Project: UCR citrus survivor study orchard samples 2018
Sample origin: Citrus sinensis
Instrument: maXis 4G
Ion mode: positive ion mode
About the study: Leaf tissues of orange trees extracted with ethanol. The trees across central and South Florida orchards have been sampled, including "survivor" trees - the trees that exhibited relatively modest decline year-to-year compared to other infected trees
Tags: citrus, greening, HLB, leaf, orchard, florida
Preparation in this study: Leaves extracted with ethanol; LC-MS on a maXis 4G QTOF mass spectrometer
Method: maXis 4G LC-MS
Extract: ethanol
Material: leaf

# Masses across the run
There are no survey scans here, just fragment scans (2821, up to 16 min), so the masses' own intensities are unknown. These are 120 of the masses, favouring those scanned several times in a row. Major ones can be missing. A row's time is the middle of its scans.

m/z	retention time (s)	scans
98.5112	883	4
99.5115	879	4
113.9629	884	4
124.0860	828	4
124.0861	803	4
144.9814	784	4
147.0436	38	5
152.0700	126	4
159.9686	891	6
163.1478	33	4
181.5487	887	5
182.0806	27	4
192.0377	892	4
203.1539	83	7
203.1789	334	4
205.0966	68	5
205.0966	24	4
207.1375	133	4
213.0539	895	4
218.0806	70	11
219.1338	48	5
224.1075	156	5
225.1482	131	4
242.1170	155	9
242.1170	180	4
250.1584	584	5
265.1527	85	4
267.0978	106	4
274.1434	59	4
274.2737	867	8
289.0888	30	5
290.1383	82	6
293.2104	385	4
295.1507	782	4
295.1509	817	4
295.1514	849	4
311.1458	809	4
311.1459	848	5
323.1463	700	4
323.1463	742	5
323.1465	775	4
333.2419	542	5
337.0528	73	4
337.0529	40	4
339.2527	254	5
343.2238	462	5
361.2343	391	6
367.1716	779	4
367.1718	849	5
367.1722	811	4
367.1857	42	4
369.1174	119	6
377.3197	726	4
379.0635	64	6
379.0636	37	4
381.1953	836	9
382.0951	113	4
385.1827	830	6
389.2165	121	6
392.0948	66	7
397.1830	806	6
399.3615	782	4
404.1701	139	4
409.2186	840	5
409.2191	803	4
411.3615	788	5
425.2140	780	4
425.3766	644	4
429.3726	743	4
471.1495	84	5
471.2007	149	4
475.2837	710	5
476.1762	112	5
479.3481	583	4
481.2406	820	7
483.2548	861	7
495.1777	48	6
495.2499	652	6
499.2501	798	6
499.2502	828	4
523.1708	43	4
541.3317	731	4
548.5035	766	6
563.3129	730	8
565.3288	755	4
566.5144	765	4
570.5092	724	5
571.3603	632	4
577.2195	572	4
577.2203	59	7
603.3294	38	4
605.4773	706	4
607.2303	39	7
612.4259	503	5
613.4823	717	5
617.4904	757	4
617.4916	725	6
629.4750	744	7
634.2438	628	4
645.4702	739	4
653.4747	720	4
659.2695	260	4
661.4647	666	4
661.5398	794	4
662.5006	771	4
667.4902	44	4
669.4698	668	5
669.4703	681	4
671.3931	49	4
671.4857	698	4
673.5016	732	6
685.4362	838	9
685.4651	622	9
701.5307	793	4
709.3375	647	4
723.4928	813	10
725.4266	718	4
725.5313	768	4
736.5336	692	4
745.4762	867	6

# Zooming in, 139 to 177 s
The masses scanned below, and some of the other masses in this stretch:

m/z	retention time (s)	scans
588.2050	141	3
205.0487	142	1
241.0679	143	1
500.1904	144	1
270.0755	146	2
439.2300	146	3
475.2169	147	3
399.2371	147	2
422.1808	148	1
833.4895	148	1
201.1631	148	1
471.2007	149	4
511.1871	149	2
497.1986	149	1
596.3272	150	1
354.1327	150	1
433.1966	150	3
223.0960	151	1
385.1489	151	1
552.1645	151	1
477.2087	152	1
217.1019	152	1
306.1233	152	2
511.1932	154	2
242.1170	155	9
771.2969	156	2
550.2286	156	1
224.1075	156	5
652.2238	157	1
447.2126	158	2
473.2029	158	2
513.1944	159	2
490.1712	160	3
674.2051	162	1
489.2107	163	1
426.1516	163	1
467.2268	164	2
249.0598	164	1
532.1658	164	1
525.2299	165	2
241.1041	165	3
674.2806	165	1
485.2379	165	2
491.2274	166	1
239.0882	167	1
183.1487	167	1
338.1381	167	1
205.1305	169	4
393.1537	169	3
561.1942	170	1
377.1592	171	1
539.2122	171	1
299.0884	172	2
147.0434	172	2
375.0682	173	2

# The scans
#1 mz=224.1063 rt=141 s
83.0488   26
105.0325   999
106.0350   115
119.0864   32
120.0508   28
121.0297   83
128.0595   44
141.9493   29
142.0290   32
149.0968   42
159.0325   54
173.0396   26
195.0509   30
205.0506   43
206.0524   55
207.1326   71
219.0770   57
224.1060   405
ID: Ion formula C15H14NO+; adduct and structure open. This scan alone may not settle the call.
Fragment ions:
- 224.1060 C15H14NO+ (precursor)
- 105.0325 C7H5O+ (loss of C8H9N)

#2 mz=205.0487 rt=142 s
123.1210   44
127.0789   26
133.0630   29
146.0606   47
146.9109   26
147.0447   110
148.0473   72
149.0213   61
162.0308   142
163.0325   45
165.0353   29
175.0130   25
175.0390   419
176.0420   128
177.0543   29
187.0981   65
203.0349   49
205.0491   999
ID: Ion formula C11H9O4+; adduct and structure open. This scan alone may not settle the call.

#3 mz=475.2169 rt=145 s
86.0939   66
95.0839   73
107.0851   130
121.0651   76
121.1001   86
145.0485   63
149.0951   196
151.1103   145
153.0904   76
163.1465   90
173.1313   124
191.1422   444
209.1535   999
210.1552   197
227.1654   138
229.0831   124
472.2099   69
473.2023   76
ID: C22H35O11+; most likely C22H34O11 as [M+H]+. No structure assigned.
Fragment ions:
- 209.1535 C13H21O2+
- 191.1422 C13H19O+
- 173.1313 C13H17+
- 163.1465 C12H19+
- 153.0904 C9H13O2+
- 151.1103 C10H15O+
- 149.0951 C10H13O+
- 145.0485 C6H9O4+
- 121.1001 C9H13+
- 121.0651 C8H9O+
- 107.0851 C8H11+

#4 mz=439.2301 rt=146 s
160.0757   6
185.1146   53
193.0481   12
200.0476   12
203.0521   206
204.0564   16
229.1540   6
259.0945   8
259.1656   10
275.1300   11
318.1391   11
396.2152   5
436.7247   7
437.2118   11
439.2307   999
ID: C21H36NaO8+; most likely C21H36O8 as [M+Na]+. No structure assigned. Likely class: Prenol lipids.
Fragment ions:
- 439.2307 C21H36NaO8+ (precursor)
- 259.1656 C15H24NaO2+ (loss of C6H12O6)
- 203.0521 C6H12NaO6+
- 193.0481 C10H9O4+
- 185.1146 C8H18NaO3+

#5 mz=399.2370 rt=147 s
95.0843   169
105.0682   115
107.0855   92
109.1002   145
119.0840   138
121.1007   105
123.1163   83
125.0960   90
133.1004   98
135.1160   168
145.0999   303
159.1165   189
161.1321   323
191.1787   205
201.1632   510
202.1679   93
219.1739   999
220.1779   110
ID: C21H35O7+; most likely C21H34O7 as [M+H]+. No structure assigned.
Fragment ions:
- 219.1739 C15H23O+ (loss of C6H12O6)
- 201.1632 C15H21+ (loss of C6H14O7)
- 191.1787 C14H23+
- 161.1321 C12H17+
- 159.1165 C12H15+
- 145.0999 C11H13+
- 135.1160 C10H15+
- 133.1004 C10H13+
- 125.0960 C8H13O+
- 123.1163 C9H15+
- 121.1007 C9H13+
- 109.1002 C8H13+
- 107.0855 C8H11+
- 95.0843 C7H11+

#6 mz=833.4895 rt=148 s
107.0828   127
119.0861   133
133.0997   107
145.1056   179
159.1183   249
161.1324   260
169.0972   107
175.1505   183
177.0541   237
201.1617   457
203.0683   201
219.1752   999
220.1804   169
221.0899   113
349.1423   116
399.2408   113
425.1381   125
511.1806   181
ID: Fragments with one fitting formula: 161.1324 C12H17+. No confident formula. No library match.

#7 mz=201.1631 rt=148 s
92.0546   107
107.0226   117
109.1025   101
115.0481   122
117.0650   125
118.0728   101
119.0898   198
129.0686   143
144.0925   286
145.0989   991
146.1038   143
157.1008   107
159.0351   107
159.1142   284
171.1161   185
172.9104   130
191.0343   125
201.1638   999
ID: Ion formula C15H21+; adduct and structure open. Much of the strong signal is not assigned to this ion.

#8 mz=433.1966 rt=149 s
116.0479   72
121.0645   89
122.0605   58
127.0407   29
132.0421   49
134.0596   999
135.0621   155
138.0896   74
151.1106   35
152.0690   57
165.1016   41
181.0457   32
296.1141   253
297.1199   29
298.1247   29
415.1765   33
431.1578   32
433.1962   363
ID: C22H29N2O7+; most likely C22H28N2O7 as [M+H]+. No structure assigned.
Fragment ions:
- 433.1962 C22H29N2O7+ (precursor)
- 296.1141 C17H16N2O3+•
- 165.1016 C9H13N2O+
- 152.0690 C8H10NO2+
- 134.0596 C8H8NO+
- 122.0605 C7H8NO+
- 121.0645 C8H9O+
Ranked candidates for C22H28N2O7 [M+H]+:
- CNc1ccccc1C(=O)OCC1OC(Oc2ccc(CCN)cc2)C(O)C(O)C1O (in silico) 0.19
- other 0.81

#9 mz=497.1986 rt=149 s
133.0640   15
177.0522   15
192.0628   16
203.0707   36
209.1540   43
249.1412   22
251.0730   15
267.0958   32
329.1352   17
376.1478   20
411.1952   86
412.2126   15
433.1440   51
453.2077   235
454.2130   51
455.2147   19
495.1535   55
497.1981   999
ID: Appears at about the same time as scan 3, and the two masses fit one molecule, C22H34O11, as [M+H]+ there and [M+Na]+ here. That would make the ion C22H34NaO11+.
Fragment ions:
- 497.1981 C22H34NaO11+ (precursor)
- 453.2077 C21H34NaO9+ (loss of CO2)
- 411.1952 C19H32NaO8+ (loss of C3H2O3)
- 329.1352 C17H22NaO5+ (loss of C5H12O6)
- 251.0730 C7H16NaO8+
- 177.0522 C8H10NaO3+
- 133.0640 C9H9O+

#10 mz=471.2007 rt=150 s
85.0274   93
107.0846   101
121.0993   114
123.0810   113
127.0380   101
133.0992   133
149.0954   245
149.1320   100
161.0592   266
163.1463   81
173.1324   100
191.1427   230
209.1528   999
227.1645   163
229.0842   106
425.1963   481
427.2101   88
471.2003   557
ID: Tentatively Limonin, CC1(C)OC2CC(=O)OCC23C1CC(=O)C1(C)C3CCC2(C)C(c3ccoc3)OC(=O)C3OC321 (C26H30O8, [M+H]+).
Fragment ions:
- 471.2003 C26H31O8+ (precursor)
- 427.2101 C25H31O6+ (loss of CO2)
- 229.0842 C14H13O3+
- 209.1528 C13H21O2+
- 191.1427 C13H19O+
- 173.1324 C13H17+
- 161.0592 C10H9O2+
- 149.1320 C11H17+
- 149.0954 C10H13O+
- 127.0380 C6H7O3+
- 107.0846 C8H11+
- 85.0274 C4H5O2+
Ranked candidates for C26H30O8 [M+H]+:
- Limonin, CC1(C)OC2CC(=O)OCC23C1CC(=O)C1(C)C3CCC2(C)C(c3ccoc3)OC(=O)C3OC321 0.51
- CC1(C)OC2CCC(=O)OC23C1CC(=O)C1(C)C3CCC2(C)C(c3ccoc3)OC(=O)C3OC321 0.07
- CC1(C)OC2CC(=O)OCC23C1CC(=O)C1(C)C3CCC2(C)C(c3ccco3)OC(=O)C3OC321 0.04
- other 0.38

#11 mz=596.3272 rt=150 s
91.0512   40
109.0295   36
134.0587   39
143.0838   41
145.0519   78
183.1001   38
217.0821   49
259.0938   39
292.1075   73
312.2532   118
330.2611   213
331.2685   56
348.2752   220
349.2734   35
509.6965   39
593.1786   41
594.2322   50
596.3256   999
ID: Best ion formula, uncertain: C27H50NO13+. This scan alone may not settle the call.

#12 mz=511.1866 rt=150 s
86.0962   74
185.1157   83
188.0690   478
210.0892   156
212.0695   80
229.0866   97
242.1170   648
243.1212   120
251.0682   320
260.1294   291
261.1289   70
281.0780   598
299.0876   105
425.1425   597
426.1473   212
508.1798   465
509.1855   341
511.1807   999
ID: Fragments with one fitting formula: 86.0962 C5H12N+. No confident formula. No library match.

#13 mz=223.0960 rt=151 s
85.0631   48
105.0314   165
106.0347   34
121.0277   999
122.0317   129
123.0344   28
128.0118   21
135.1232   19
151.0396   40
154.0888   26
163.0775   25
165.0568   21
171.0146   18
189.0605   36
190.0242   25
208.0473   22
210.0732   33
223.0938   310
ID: C12H15O4+; most likely C12H14O4 as [M+H]+. No structure assigned. Likely class: Benzene and substituted derivatives. This scan alone may not settle the call.
Fragment ions:
- 223.0938 C12H15O4+ (precursor)
- 121.0277 C7H5O2+ (loss of C5H10O2)

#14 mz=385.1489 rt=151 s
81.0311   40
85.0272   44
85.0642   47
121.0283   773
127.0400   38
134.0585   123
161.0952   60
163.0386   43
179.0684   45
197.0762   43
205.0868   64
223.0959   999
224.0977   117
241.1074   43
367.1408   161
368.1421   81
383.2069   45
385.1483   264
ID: Best ion formula, uncertain: C18H25O9+. This scan alone may not settle the call.
Fragment ions:
- 385.1483 C18H25O9+ (precursor)
- 223.0959 C12H15O4+ (loss of C6H10O5)
- 163.0386 C9H7O3+
- 161.0952 C11H13O+
- 121.0283 C7H5O2+
- 85.0642 C5H9O+
- 85.0272 C4H5O2+

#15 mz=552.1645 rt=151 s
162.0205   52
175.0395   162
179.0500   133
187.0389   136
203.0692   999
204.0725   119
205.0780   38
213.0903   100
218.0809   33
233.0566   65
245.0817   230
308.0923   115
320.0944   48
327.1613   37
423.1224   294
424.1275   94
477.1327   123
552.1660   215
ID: C24H30N3O10S+; most likely C24H29N3O10S as [M+H]+. No structure assigned. Likely class: Carboxylic acids and derivatives.
Fragment ions:
- 552.1660 C24H30N3O10S+ (precursor)
- 477.1327 C22H25N2O8S+ (loss of C2H5NO2)
- 423.1224 C22H21N3O4S+•
- 320.0944 C16H18NO4S+
- 308.0923 C15H18NO4S+
- 203.0692 C12H11O3+
- 187.0389 C11H7O3+
- 179.0500 C8H9N3S+•
Ranked candidates for C24H29N3O10S [M+H]+:
- CC1(C)Oc2ccc3ccc(=O)oc3c2C(SCC(NC(=O)CCC(N)C(=O)O)C(=O)NCC(=O)O)C1O (in silico) 0.16
- other 0.84

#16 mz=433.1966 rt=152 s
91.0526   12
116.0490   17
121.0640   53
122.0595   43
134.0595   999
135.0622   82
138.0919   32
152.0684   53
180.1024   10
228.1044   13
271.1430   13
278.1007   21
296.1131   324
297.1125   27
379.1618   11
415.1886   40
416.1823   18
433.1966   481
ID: C22H29N2O7+; most likely C22H28N2O7 as [M+H]+. No structure assigned. Likely class: Benzene and substituted derivatives.
Fragment ions:
- 433.1966 C22H29N2O7+ (precursor)
- 296.1131 C17H16N2O3+•
- 134.0595 C8H8NO+
- 122.0595 C7H8NO+
- 121.0640 C8H9O+
Ranked candidates for C22H28N2O7 [M+H]+:
- CNc1ccccc1C(=O)OCC1OC(Oc2ccc(CCN)cc2)C(O)C(O)C1O (in silico) 0.19
- other 0.81

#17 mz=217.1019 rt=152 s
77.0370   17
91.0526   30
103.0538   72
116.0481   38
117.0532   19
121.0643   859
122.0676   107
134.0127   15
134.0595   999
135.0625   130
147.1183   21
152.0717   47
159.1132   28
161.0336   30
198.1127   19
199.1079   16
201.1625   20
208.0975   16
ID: No confident formula. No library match.

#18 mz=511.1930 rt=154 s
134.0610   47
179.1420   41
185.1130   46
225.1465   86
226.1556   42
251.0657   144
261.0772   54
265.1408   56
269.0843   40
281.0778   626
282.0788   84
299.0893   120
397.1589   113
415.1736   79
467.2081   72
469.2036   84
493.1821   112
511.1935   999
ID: Best ion formula, uncertain: C26H32NaO9+.
Fragment ions:
- 511.1935 C26H32NaO9+ (precursor)
- 493.1821 C26H30NaO8+ (loss of H2O)
- 415.1736 C23H27O7+ (loss of C3H5NaO2)
- 397.1589 C21H26NaO6+ (loss of C5H6O3)
- 299.0893 C17H15O5+
- 281.0778 C15H14NaO4+
- 269.0843 C9H17O9+
- 265.1408 C13H22NaO4+
- 251.0657 C14H12NaO3+
- 225.1465 C13H21O3+
- 179.1420 C12H19O+

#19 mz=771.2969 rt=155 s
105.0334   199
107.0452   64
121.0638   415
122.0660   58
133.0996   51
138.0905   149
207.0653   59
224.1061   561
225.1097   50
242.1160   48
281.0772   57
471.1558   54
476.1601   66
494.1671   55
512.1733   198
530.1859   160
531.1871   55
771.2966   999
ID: Fragments with one fitting formula: 138.0905 C8H12NO+. No confident formula. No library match.

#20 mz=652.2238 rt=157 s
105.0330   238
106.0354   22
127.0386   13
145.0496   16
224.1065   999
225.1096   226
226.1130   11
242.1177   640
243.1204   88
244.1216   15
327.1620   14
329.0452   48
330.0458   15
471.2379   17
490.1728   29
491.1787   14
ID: Best ion formula, uncertain: C30H38NO15+.
Fragment ions:
- 224.1065 C15H14NO+
- 105.0330 C7H5O+

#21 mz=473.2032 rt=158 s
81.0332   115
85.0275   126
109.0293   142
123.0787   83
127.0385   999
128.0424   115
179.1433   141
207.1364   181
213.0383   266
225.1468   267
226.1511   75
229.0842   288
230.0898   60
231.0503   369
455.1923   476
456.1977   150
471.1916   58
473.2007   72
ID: Ion formula C22H33O11+; adduct and structure open.
Fragment ions:
- 473.2007 C22H33O11+ (precursor)
- 229.0842 C14H13O3+
- 225.1468 C13H21O3+
- 213.0383 C9H9O6+
- 207.1364 C13H19O2+
- 127.0385 C6H7O3+
- 85.0275 C4H5O2+
- 81.0332 C5H5O+

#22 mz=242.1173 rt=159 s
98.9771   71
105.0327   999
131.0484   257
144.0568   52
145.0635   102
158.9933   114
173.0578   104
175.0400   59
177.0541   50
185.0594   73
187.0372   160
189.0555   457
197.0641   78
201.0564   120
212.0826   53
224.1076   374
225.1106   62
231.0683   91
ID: Ion formula C15H16NO2+; adduct and structure open.
Fragment ions:
- 185.0594 C12H9O2+ (loss of C3H7N)
- 145.0635 C10H9O+ (loss of C5H7NO)
- 131.0484 C9H7O+ (loss of C6H9NO)
- 105.0327 C7H5O+ (loss of C8H11NO)

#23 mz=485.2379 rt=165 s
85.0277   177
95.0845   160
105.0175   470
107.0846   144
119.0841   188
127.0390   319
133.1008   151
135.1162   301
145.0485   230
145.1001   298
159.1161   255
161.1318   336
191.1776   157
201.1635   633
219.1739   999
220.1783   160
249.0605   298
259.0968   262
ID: Ion formula C24H37O10+; adduct and structure open. Likely class: Prenol lipids.
Fragment ions:
- 249.0605 C9H13O8+
- 219.1739 C15H23O+
- 201.1635 C15H21+
- 191.1776 C14H23+
- 161.1318 C12H17+
- 159.1161 C12H15+
- 145.1001 C11H13+
- 145.0485 C6H9O4+
- 135.1162 C10H15+
- 133.1008 C10H13+
- 127.0390 C6H7O3+
- 119.0841 C9H11+
- 107.0846 C8H11+
- 105.0175 C3H5O4+
- 95.0845 C7H11+
- 85.0277 C4H5O2+

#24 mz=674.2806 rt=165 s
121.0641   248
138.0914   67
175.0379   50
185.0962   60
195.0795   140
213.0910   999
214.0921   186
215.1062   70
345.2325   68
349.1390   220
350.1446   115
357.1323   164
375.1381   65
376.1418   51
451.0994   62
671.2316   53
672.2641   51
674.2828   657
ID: Fragments with one fitting formula: 138.0914 C8H12NO+, 121.0641 C8H9O+. No confident formula. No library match.

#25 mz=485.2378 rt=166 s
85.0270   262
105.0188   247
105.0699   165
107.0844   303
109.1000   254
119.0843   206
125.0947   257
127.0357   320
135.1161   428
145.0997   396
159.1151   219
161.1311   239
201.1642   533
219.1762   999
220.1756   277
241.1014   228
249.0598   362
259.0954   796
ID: Ion formula C24H37O10+; adduct and structure open.
Fragment ions:
- 259.0954 C15H15O4+
- 249.0598 C9H13O8+
- 161.1311 C12H17+
- 159.1151 C12H15+
- 145.0997 C11H13+
- 135.1161 C10H15+
- 125.0947 C8H13O+
- 119.0843 C9H11+
- 109.1000 C8H13+
- 107.0844 C8H11+
- 105.0699 C8H9+

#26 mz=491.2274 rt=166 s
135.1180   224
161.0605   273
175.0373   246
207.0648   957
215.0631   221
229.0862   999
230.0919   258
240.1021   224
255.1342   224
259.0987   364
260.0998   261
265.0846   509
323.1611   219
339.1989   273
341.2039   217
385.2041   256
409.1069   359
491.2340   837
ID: No confident formula. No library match.

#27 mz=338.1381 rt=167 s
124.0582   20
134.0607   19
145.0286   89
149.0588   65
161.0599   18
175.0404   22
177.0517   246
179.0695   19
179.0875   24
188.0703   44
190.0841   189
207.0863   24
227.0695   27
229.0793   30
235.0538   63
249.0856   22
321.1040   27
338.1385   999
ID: Best ion formula, uncertain: C20H20NO4+.

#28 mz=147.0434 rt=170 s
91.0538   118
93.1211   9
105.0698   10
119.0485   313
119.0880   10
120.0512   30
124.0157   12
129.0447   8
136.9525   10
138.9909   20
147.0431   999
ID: Ion formula C9H7O2+; adduct and structure open. This scan alone may not settle the call.
Fragment ions:
- 147.0431 C9H7O2+ (precursor)
- 119.0485 C8H7O+ (loss of CO)
- 91.0538 C7H7+ (loss of C2O2)

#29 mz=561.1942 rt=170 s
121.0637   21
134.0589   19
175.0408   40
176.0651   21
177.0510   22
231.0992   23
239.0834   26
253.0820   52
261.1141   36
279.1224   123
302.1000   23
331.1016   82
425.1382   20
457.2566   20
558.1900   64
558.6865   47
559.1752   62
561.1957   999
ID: No confident formula. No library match.

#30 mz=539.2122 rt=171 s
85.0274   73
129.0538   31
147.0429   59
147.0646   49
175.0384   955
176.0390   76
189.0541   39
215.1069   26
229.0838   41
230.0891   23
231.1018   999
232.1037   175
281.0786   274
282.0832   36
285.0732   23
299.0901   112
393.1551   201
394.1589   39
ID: C26H35O12+; most likely C26H34O12 as [M+H]+. No structure assigned.

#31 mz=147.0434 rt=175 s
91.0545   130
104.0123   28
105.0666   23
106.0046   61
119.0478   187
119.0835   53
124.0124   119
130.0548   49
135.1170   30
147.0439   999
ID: Ion formula C9H7O2+; adduct and structure open.
Fragment ions:
- 147.0439 C9H7O2+ (precursor)
- 119.0478 C8H7O+ (loss of CO)
- 91.0545 C7H7+ (loss of C2O2)

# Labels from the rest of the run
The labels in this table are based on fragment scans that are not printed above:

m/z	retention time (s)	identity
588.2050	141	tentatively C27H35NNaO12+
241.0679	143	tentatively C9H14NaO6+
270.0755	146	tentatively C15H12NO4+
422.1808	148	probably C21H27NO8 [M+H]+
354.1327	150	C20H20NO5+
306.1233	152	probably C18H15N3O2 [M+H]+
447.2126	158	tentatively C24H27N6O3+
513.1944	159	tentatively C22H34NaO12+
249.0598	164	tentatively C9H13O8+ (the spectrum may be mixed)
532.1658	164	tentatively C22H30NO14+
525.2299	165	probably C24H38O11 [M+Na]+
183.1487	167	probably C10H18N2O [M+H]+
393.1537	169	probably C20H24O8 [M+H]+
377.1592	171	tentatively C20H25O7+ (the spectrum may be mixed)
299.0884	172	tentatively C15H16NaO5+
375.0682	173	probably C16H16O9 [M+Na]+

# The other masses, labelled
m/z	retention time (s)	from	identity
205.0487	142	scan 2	probably C11H9O4+
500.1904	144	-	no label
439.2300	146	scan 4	probably C21H36O8 [M+Na]+
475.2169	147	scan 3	probably C22H34O11 [M+H]+
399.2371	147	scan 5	probably C21H34O7 [M+H]+
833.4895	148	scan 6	no label
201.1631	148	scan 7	probably C15H21+ (the spectrum may be mixed)
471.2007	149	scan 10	tentatively Limonin, C26H30O8 [M+H]+
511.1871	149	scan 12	no label
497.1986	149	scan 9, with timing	probably [M+Na]+ of the molecule that gives 475.2169 (C22H34O11)
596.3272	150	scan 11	tentatively C27H50NO13+
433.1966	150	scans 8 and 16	probably C22H28N2O7 [M+H]+
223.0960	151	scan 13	probably C12H14O4 [M+H]+
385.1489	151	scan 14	tentatively C18H25O9+
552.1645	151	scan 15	probably C24H29N3O10S [M+H]+
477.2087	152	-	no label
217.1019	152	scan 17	no label
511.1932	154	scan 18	tentatively C26H32NaO9+
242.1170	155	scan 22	C15H16NO2+
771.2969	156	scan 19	no label
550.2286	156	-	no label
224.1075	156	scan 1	probably C15H14NO+
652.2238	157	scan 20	tentatively C30H38NO15+
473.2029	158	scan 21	C22H33O11+
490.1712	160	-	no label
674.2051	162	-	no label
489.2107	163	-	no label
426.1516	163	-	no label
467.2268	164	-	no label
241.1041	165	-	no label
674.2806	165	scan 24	no label
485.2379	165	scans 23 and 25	C24H37O10+
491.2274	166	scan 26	no label
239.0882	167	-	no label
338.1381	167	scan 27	tentatively C20H20NO4+
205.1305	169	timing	probably [M+Na]+ of the molecule that gives 183.1487 (C10H18N2O)
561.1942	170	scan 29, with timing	probably [M+Na]+ of the molecule that gives 539.2122 (C26H34O12)
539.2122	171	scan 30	probably C26H34O12 [M+H]+
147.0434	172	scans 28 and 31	probably C9H7O2+

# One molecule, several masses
- At 147 s, 2 masses probably come from one molecule, C22H34O11: 475.2169 [M+H]+ and 497.1986 [M+Na]+.
- At 167 s, 2 masses probably come from one molecule, C10H18N2O: 183.1487 [M+H]+ and 205.1305 [M+Na]+.
- At 171 s, 2 masses probably come from one molecule, C26H34O12: 539.2122 [M+H]+ and 561.1942 [M+Na]+.